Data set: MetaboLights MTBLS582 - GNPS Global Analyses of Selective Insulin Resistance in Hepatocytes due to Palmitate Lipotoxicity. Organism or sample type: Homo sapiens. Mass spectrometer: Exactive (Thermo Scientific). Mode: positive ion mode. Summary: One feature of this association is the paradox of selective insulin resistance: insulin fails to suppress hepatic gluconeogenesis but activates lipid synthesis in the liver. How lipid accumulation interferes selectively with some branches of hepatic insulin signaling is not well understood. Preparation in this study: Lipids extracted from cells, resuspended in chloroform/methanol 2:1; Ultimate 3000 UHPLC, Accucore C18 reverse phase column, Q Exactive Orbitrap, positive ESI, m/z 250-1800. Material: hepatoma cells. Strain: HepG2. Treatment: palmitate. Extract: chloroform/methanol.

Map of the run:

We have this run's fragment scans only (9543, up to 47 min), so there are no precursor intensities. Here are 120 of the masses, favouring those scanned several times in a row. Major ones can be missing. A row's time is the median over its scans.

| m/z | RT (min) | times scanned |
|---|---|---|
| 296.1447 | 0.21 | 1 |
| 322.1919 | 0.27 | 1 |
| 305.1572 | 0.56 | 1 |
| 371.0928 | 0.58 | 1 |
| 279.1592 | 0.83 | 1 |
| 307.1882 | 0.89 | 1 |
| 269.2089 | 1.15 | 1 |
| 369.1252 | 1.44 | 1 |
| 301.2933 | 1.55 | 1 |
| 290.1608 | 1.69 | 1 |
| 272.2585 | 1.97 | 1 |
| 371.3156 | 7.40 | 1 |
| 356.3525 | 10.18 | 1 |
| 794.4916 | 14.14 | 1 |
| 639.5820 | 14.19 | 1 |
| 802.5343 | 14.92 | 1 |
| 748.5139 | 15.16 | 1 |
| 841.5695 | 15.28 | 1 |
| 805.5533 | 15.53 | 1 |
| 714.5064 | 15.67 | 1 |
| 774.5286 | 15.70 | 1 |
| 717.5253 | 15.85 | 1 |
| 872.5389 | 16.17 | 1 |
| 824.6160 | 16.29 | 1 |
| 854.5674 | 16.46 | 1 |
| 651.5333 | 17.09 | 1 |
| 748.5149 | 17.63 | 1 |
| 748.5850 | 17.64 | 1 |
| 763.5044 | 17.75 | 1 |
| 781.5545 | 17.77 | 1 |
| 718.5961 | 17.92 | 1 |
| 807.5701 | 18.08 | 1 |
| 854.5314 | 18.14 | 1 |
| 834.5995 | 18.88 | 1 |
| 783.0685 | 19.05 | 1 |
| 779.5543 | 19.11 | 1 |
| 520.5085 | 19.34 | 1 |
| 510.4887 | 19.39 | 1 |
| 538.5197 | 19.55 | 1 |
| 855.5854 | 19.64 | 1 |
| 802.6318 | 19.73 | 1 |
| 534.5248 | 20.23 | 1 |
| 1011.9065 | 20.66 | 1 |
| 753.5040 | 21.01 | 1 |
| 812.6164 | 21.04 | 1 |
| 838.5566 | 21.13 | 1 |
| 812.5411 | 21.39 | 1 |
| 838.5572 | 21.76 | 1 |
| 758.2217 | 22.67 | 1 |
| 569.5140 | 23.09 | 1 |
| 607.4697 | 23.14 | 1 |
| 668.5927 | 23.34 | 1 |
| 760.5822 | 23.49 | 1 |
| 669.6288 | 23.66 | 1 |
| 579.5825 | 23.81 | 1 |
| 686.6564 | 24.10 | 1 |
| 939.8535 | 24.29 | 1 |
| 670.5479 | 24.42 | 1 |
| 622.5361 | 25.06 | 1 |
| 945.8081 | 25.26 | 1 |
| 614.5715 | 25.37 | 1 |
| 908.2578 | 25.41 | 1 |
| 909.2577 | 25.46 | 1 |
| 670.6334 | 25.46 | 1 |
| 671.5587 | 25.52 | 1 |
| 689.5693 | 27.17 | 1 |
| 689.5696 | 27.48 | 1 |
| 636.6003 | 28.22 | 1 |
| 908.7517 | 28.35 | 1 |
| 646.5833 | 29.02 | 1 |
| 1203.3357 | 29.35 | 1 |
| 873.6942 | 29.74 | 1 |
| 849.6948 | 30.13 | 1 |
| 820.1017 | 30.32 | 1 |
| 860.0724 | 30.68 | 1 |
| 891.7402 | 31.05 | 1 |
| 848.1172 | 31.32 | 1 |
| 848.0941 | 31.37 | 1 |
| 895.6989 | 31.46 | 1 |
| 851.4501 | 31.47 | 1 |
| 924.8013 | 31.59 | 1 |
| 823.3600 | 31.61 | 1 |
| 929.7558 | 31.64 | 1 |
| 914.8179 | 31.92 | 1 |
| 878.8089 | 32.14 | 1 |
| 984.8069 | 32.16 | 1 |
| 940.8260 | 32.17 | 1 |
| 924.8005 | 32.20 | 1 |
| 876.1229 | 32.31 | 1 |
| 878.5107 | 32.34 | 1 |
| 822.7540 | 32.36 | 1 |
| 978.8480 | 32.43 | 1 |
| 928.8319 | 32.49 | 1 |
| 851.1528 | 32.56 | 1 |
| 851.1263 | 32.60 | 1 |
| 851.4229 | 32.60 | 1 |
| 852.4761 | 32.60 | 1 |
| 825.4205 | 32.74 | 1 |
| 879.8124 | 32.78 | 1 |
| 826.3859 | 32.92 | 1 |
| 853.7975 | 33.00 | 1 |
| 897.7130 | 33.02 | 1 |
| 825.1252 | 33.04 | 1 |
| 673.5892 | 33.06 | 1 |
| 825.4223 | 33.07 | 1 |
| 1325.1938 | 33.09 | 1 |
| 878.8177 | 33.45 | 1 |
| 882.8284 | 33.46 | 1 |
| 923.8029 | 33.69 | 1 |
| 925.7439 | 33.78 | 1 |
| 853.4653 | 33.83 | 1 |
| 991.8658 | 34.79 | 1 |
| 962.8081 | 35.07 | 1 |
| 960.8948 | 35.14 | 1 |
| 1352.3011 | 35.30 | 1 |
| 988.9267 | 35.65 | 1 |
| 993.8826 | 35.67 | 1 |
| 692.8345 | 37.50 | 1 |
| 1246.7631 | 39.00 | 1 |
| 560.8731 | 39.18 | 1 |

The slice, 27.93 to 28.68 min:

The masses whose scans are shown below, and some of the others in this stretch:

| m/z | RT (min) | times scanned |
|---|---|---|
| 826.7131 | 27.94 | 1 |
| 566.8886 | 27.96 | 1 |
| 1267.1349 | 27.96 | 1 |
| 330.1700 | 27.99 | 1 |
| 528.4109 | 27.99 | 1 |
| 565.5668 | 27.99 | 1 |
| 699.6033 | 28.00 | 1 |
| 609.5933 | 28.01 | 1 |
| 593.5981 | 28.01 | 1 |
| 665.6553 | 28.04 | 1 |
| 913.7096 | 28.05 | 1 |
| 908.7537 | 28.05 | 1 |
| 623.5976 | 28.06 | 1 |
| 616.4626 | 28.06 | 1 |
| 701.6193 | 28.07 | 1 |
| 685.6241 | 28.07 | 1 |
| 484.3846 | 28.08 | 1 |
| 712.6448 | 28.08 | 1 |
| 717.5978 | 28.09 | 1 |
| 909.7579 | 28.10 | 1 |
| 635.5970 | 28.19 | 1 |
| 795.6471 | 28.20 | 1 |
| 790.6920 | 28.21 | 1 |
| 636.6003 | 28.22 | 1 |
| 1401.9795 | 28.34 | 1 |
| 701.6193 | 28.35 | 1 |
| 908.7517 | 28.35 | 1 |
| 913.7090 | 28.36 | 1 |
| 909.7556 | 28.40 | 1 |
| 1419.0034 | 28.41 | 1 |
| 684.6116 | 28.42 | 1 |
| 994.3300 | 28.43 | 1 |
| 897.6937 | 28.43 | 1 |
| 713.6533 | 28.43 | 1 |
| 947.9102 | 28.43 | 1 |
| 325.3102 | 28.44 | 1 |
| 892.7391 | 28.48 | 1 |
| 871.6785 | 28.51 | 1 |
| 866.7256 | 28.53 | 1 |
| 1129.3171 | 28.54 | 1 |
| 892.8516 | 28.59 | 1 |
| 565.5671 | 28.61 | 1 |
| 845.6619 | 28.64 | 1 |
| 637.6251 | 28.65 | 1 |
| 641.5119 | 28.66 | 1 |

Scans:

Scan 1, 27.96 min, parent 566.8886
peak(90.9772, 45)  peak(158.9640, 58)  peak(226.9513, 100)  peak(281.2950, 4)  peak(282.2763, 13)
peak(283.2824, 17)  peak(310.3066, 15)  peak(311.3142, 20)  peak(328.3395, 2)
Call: Likely salt cluster ion. Estimated probability 0.82.

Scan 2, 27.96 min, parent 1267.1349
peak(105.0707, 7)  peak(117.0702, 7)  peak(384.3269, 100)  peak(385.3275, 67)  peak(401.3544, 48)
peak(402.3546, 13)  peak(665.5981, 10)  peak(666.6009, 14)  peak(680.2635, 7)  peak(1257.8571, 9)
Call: By mass alone: 117.0702 C9H9+, 105.0707 C8H9+.

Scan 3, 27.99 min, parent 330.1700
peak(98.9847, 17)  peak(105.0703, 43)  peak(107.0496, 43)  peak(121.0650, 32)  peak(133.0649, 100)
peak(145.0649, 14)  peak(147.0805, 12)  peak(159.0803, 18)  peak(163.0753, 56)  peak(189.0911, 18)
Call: Tentatively c1cc(OCC2CO2)ccc1Cc1ccc(OCC2CO2)cc1 or a related isomer (C19H20O4, [M+NH4]+). Estimated probability 0.57.
Peak formulas, by exact mass:
- 105.0703 C8H9+
- 107.0496 C7H7O+
- 121.0650 C8H9O+
- 133.0649 C9H9O+
- 145.0649 C10H9O+
- 147.0805 C10H11O+
- 159.0803 C11H11O+
- 163.0753 C10H11O2+
- 189.0911 C12H13O2+
Ranked candidates for C19H20O4 [M+NH4]+:
- c1cc(OCC2CO2)ccc1Cc1ccc(OCC2CO2)cc1: 18%
- c1ccc(OCC2CO2)c(Cc2ccccc2OCC2CO2)c1: 12%
- c1ccc(OCC2CO2)c(Cc2ccc(OCC3CO3)cc2)c1: 7%
- other: 63%

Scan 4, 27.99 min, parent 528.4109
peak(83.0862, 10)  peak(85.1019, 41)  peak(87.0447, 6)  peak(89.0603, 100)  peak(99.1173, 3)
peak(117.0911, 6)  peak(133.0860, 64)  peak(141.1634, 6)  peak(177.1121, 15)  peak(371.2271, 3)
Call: Tentatively CCCCCCCCCCOCCOCCOCCOCCOCCOCCOCCOCCO or a related isomer (C26H54O9, [M+NH4]+). Estimated probability 0.52. Likely class: Organooxygen compounds.
Peak formulas, by exact mass:
- 83.0862 C6H11+
- 85.1019 C6H13+
- 87.0447 C4H7O2+
- 89.0603 C4H9O2+
- 117.0911 C6H13O2+
- 133.0860 C6H13O3+
- 141.1634 C10H21+
- 177.1121 C8H17O4+
Ranked candidates for C26H54O9 [M+NH4]+:
- CCCCCCCCCCOCCOCCOCCOCCOCCOCCOCCOCCO: 47%
- CC(C)CCCCCCCOCCOCCOCCOCCOCCOCCOCCOCCO: 8%
- CCCCCC(CCC)COCCOCCOCCOCCOCCOCCOCCOCCO: 4%
- other: 41%

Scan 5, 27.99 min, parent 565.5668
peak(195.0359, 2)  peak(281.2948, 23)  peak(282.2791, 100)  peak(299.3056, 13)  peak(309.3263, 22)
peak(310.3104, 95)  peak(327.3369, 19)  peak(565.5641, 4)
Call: Composition C36H73N2O2+; not identified further.

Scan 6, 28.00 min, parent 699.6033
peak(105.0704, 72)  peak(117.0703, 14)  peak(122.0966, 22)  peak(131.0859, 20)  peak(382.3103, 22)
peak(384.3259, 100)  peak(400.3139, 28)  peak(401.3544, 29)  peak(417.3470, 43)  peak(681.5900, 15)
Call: Ion formula probably C44H79N2O4+. Estimated probability 0.64.
Peak formulas, by exact mass:
- 105.0704 C8H9+
- 117.0703 C9H9+
- 122.0966 C8H12N+
- 131.0859 C10H11+
- 401.3544 C26H45N2O+
Ranked candidates for C44H78N2O4 [M+H]+:
- CCCCCCC(O)CC=CCCCCCCCC(=O)NCc1cccc(CNC(=O)CCCCCCCCCCC(O)CCCCCC)c1 (in silico): 15%
- other: 85%

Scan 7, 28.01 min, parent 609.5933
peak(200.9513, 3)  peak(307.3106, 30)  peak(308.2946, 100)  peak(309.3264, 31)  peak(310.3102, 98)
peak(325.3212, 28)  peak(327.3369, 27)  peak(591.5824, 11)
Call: Composition C38H77N2O3+; not identified further.

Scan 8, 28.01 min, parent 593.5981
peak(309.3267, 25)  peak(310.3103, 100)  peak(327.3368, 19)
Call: Composition C38H77N2O2+; not identified further.

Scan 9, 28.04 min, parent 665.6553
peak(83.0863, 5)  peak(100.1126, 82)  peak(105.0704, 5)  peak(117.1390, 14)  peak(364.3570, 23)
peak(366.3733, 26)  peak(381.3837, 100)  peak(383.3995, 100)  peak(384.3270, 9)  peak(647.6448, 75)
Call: Likely formula C42H84N2O3 ([M+H]+, ion C42H85N2O3+).

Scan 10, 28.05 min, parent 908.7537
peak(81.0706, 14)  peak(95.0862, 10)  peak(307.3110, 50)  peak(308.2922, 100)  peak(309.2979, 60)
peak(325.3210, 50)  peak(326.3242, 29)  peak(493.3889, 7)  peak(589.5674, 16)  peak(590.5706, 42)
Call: By mass alone: 95.0862 C7H11+, 81.0706 C6H9+.

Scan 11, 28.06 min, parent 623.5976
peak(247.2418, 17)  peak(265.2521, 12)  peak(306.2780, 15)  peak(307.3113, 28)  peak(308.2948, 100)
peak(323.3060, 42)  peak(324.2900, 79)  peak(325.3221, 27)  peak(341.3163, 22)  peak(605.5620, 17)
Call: No confident match or formula.

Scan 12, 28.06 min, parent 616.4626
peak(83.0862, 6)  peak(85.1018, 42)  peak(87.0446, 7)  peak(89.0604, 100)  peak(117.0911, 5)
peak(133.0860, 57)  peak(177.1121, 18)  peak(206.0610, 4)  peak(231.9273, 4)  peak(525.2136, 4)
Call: Tentatively CCCCCCCCCCOCCOCCOCCOCCOCCOCCOCCOCCOCCOCCO or a related isomer (C30H62O11, [M+NH4]+). Estimated probability 0.52. Likely class: Organooxygen compounds.
Peak formulas, by exact mass:
- 83.0862 C6H11+
- 85.1018 C6H13+
- 87.0446 C4H7O2+
- 89.0604 C4H9O2+
- 117.0911 C6H13O2+
- 133.0860 C6H13O3+
- 177.1121 C8H17O4+
Ranked candidates for C30H62O11 [M+NH4]+:
- CCCCCCCCCCOCCOCCOCCOCCOCCOCCOCCOCCOCCOCCO: 37%
- other: 63%

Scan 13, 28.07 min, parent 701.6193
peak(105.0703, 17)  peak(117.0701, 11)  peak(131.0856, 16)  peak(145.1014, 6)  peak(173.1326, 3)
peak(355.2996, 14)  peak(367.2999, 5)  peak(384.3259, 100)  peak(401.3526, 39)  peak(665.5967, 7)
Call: Ion formula probably C44H81N2O4+. Estimated probability 0.67.
Peak formulas, by exact mass:
- 105.0703 C8H9+
- 117.0701 C9H9+
- 131.0856 C10H11+
- 145.1014 C11H13+
- 367.2999 C26H39O+
Ranked candidates for C44H80N2O4 [M+H]+:
- CCCCCCC(O)CCCCCCCCCCC(=O)NCc1cccc(CNC(=O)CCCCCCCCCCC(O)CCCCCC)c1: 42%
- other: 58%

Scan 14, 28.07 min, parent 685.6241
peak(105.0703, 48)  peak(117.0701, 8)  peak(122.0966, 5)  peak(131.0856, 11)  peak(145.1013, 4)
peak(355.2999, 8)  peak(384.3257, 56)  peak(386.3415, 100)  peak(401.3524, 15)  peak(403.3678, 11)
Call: Ion formula probably C44H81N2O3+.

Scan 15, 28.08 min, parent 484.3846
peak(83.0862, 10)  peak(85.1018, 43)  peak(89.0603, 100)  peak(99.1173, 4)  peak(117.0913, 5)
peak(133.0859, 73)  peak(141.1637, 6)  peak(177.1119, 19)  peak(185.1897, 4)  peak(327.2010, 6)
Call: Tentatively CCCCCCCCCCOCCOCCOCCOCCOCCOCCOCCO or a related isomer (C24H50O8, [M+NH4]+). Estimated probability 0.54. Likely class: Organooxygen compounds.
Peak formulas, by exact mass:
- 83.0862 C6H11+
- 85.1018 C6H13+
- 89.0603 C4H9O2+
- 99.1173 C7H15+
- 117.0913 C6H13O2+
- 133.0859 C6H13O3+
- 141.1637 C10H21+

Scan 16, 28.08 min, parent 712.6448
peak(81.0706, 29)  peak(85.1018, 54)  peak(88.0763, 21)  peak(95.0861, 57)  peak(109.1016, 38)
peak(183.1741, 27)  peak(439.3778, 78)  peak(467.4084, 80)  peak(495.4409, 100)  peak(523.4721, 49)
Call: Composition C43H86NO6+; not identified further.

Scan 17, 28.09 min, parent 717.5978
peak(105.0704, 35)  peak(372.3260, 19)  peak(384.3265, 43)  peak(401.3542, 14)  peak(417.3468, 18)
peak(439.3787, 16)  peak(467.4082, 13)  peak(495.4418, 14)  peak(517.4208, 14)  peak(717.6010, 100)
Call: Composition C43H82NaO6+; not identified further. Another ion of the same compound would help confirm this. Estimated probability 0.92.
Peak formulas, by exact mass:
- 105.0704 C8H9+
- 467.4082 C27H56NaO4+
- 717.6010 C43H82NaO6+ precursor

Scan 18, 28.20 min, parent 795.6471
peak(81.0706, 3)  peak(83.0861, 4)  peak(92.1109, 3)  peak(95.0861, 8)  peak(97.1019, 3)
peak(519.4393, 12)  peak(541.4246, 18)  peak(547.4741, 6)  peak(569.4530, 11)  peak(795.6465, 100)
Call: Likely formula C49H88O6 ([M+Na]+, ion C49H88NaO6+). Estimated probability 0.97. Likely class: Glycerolipids.
Peak formulas, by exact mass:
- 81.0706 C6H9+
- 83.0861 C6H11+
- 95.0861 C7H11+
- 97.1019 C7H13+
- 519.4393 C31H60NaO4+
- 541.4246 C33H58NaO4+
- 547.4741 C35H63O4+
- 795.6465 C49H88NaO6+ precursor

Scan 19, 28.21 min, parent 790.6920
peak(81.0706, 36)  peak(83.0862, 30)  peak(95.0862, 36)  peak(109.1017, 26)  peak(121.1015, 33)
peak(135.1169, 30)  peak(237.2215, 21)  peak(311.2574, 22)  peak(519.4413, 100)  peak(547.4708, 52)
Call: Appears at about the same time as scan 18, and the two masses fit one molecule, C49H88O6, as [M+Na]+ there and [M+NH4]+ here. So this ion is probably C49H92NO6+.
Peak formulas, by exact mass:
- 81.0706 C6H9+
- 83.0862 C6H11+
- 95.0862 C7H11+
- 109.1017 C8H13+
- 121.1015 C9H13+
- 135.1169 C10H15+
- 237.2215 C16H29O+
- 519.4413 C33H59O4+

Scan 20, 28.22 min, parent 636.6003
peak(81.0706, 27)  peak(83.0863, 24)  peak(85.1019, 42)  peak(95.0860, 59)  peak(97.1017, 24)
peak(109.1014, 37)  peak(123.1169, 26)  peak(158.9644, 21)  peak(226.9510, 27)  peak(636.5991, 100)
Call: By mass alone: 123.1169 C9H15+, 109.1014 C8H13+, 97.1017 C7H13+, 95.0860 C7H11+, 85.1019 C6H13+, 83.0863 C6H11+, 81.0706 C6H9+.

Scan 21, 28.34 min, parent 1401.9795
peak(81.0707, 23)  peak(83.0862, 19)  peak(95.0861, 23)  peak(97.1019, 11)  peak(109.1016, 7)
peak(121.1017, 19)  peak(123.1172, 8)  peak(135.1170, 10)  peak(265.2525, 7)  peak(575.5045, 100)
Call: Composition C77H143O17P2+; not identified further. Estimated probability 0.94. Likely class: Glycerophospholipids.
Peak formulas, by exact mass:
- 81.0707 C6H9+
- 83.0862 C6H11+
- 95.0861 C7H11+
- 97.1019 C7H13+
- 109.1016 C8H13+
- 121.1017 C9H13+
- 123.1172 C9H15+
- 135.1170 C10H15+

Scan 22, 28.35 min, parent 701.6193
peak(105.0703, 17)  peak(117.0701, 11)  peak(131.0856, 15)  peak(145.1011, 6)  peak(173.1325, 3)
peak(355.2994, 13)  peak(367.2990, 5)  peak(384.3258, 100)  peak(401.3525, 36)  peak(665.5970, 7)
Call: Ion formula probably C44H81N2O4+. Estimated probability 0.67. Likely class: Fatty Acyls.
Peak formulas, by exact mass:
- 105.0703 C8H9+
- 117.0701 C9H9+
- 131.0856 C10H11+
- 145.1011 C11H13+
Ranked candidates for C44H80N2O4 [M+H]+:
- CCCCCCC(O)CCCCCCCCCCC(=O)NCc1cccc(CNC(=O)CCCCCCCCCCC(O)CCCCCC)c1: 42%
- other: 58%

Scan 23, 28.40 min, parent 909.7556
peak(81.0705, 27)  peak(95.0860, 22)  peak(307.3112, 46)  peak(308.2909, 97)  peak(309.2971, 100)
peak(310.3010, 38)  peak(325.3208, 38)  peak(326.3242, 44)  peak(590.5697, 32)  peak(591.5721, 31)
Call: By mass alone: 95.0860 C7H11+, 81.0705 C6H9+.

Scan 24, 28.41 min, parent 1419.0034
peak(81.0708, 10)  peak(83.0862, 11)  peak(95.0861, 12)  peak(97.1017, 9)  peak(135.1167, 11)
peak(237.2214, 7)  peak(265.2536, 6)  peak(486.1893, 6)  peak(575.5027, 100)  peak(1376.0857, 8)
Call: Ion formula probably C77H146NO17P2+. Another ion of the same compound would help confirm this. Some main peaks are unassigned, so the spectrum may be mixed.

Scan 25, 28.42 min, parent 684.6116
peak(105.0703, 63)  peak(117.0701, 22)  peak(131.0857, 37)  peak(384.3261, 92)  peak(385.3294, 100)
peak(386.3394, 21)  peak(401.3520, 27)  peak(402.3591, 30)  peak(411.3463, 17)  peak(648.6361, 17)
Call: Neutral losses: HCl to 648.6361. By mass alone: 131.0857 C10H11+, 117.0701 C9H9+, 105.0703 C8H9+.

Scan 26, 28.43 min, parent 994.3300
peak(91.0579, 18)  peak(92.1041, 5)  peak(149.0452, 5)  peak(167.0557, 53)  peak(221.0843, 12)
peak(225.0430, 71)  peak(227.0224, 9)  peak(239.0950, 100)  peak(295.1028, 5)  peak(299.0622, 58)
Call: Likely siloxane background ion. Estimated probability 0.95.

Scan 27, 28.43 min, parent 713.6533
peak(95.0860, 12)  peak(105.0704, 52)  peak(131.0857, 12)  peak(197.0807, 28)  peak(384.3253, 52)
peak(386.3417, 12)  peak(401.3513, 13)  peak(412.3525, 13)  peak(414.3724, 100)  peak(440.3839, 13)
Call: By mass alone: 131.0857 C10H11+, 105.0704 C8H9+, 95.0860 C7H11+.

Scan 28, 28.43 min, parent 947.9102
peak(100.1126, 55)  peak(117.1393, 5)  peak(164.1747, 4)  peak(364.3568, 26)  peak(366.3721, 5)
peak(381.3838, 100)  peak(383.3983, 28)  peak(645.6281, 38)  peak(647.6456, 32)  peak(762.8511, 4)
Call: By mass alone: 117.1393 C6H17N2+, 100.1126 C6H14N+.

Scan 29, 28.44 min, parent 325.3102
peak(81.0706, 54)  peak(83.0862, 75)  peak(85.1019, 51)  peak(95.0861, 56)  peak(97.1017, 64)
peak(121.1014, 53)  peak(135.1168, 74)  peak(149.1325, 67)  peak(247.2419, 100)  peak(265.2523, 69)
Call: By mass alone: 121.1014 C9H13+, 97.1017 C7H13+, 95.0861 C7H11+, 85.1019 C6H13+, 83.0862 C6H11+, 81.0706 C6H9+.

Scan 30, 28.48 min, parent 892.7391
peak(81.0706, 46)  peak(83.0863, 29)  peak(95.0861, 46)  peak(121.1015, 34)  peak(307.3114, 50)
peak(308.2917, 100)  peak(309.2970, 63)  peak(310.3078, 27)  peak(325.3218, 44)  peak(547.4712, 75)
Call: Composition C57H98NO6+; not identified further.

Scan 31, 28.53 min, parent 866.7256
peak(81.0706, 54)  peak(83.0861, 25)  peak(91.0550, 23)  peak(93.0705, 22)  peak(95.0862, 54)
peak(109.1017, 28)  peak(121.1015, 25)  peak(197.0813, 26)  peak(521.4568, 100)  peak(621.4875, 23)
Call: [M+NH4]+ of C55H92O6. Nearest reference: TG 52:7; the fit is partial. Only the total of carbons and double bonds is known.
Peak formulas, by exact mass:
- 91.0550 C7H7+
- 93.0705 C7H9+
- 95.0862 C7H11+
- 109.1017 C8H13+
- 121.1015 C9H13+
- 521.4568 C33H61O4+

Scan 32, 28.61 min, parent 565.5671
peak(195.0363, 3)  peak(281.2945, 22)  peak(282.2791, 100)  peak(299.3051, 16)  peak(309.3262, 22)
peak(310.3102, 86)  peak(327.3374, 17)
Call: Ion formula probably C36H73N2O2+. The call may need more than this one scan.

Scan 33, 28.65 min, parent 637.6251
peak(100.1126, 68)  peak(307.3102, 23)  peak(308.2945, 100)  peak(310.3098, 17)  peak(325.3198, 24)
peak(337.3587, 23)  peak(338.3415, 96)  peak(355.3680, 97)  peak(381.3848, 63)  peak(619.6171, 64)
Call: Neutral losses: H2O to 619.6171. By mass alone: 100.1126 C6H14N+.

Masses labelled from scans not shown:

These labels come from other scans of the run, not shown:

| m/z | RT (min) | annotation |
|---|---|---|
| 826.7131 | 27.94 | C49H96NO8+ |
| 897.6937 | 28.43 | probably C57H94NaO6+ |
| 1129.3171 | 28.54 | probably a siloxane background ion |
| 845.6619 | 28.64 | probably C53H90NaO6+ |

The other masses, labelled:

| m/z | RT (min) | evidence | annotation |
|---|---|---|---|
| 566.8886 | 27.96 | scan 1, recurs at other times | probably a salt cluster ion (perhaps background, or a peak's tail) |
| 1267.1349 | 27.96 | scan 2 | unknown |
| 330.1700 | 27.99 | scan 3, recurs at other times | tentatively c1cc(OCC2CO2)ccc1Cc1ccc(OCC2CO2)cc1 or an isomer, C19H20O4 [M+NH4]+, usually a lab contaminant (perhaps background, or a peak's tail) |
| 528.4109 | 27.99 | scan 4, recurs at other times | tentatively CCCCCCCCCCOCCOCCOCCOCCOCCOCCOCCOCCO or an isomer, C26H54O9 [M+NH4]+, usually a lab contaminant (perhaps background, or a peak's tail) |
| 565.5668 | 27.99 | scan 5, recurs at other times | probably C36H73N2O2+ (perhaps background, or a peak's tail) |
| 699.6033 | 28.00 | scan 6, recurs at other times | tentatively C44H79N2O4+ (perhaps background, or a peak's tail) |
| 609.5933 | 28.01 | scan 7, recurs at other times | probably C38H77N2O3+ (perhaps background, or a peak's tail) |
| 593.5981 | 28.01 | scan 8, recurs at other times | probably C38H77N2O2+ (perhaps background, or a peak's tail) |
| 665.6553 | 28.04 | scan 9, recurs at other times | probably C42H84N2O3 [M+H]+ (perhaps background, or a peak's tail) |
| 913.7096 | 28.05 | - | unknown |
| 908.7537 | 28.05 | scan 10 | unknown |
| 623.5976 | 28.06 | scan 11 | unknown |
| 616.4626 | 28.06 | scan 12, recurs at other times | tentatively CCCCCCCCCCOCCOCCOCCOCCOCCOCCOCCOCCOCCOCCO or an isomer, C30H62O11 [M+NH4]+, usually a lab contaminant (perhaps background, or a peak's tail) |
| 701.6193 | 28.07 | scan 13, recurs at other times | tentatively C44H81N2O4+ (perhaps background, or a peak's tail) |
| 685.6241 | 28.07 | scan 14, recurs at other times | tentatively C44H81N2O3+ (perhaps background, or a peak's tail) |
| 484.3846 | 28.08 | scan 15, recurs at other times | tentatively CCCCCCCCCCOCCOCCOCCOCCOCCOCCOCCO or an isomer, C24H50O8 [M+NH4]+, usually a lab contaminant (perhaps background, or a peak's tail) |
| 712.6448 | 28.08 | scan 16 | probably C43H86NO6+ |
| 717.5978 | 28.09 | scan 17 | probably C43H82NaO6+ |
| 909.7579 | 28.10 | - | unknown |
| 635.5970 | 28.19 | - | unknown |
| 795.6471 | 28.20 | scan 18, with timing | probably [M+Na]+ of the molecule that gives 790.6920 (C49H88O6) |
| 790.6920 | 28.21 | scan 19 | probably C49H88O6 [M+NH4]+ |
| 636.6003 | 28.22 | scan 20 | unknown |
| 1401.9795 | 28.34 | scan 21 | C77H143O17P2+ |
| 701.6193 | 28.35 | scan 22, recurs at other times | tentatively C44H81N2O4+ (perhaps background, or a peak's tail) |
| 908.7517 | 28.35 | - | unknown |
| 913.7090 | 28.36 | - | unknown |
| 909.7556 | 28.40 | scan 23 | unknown |
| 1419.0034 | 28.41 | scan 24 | tentatively C77H146NO17P2+ (the spectrum may be mixed) |
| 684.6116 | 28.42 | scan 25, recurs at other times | unknown (perhaps background, or a peak's tail) |
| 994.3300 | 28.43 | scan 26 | probably a siloxane background ion |
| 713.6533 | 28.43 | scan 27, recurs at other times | unknown (perhaps background, or a peak's tail) |
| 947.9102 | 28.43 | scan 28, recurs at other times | unknown (perhaps background, or a peak's tail) |
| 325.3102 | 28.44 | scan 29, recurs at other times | unknown (perhaps background, or a peak's tail) |
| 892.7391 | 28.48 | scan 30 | probably C57H98NO6+ |
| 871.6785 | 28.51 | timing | probably [M+Na]+ of the molecule that gives 866.7256 (tentatively TG 52:7 or an isomer) |
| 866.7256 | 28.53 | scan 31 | tentatively TG 52:7 or an isomer, C55H92O6 [M+NH4]+ |
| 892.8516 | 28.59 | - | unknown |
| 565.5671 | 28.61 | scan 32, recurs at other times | tentatively C36H73N2O2+ (perhaps background, or a peak's tail) |
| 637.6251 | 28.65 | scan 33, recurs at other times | unknown (perhaps background, or a peak's tail) |
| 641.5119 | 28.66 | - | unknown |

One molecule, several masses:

- At 28.21 min, 2 masses probably come from one molecule, C49H88O6: 790.6920 [M+NH4]+ and 795.6471 [M+Na]+.
- At 28.53 min, 2 masses probably come from one molecule, tentatively TG 52:7 or an isomer (C55H92O6): 866.7256 [M+NH4]+ and 871.6785 [M+Na]+.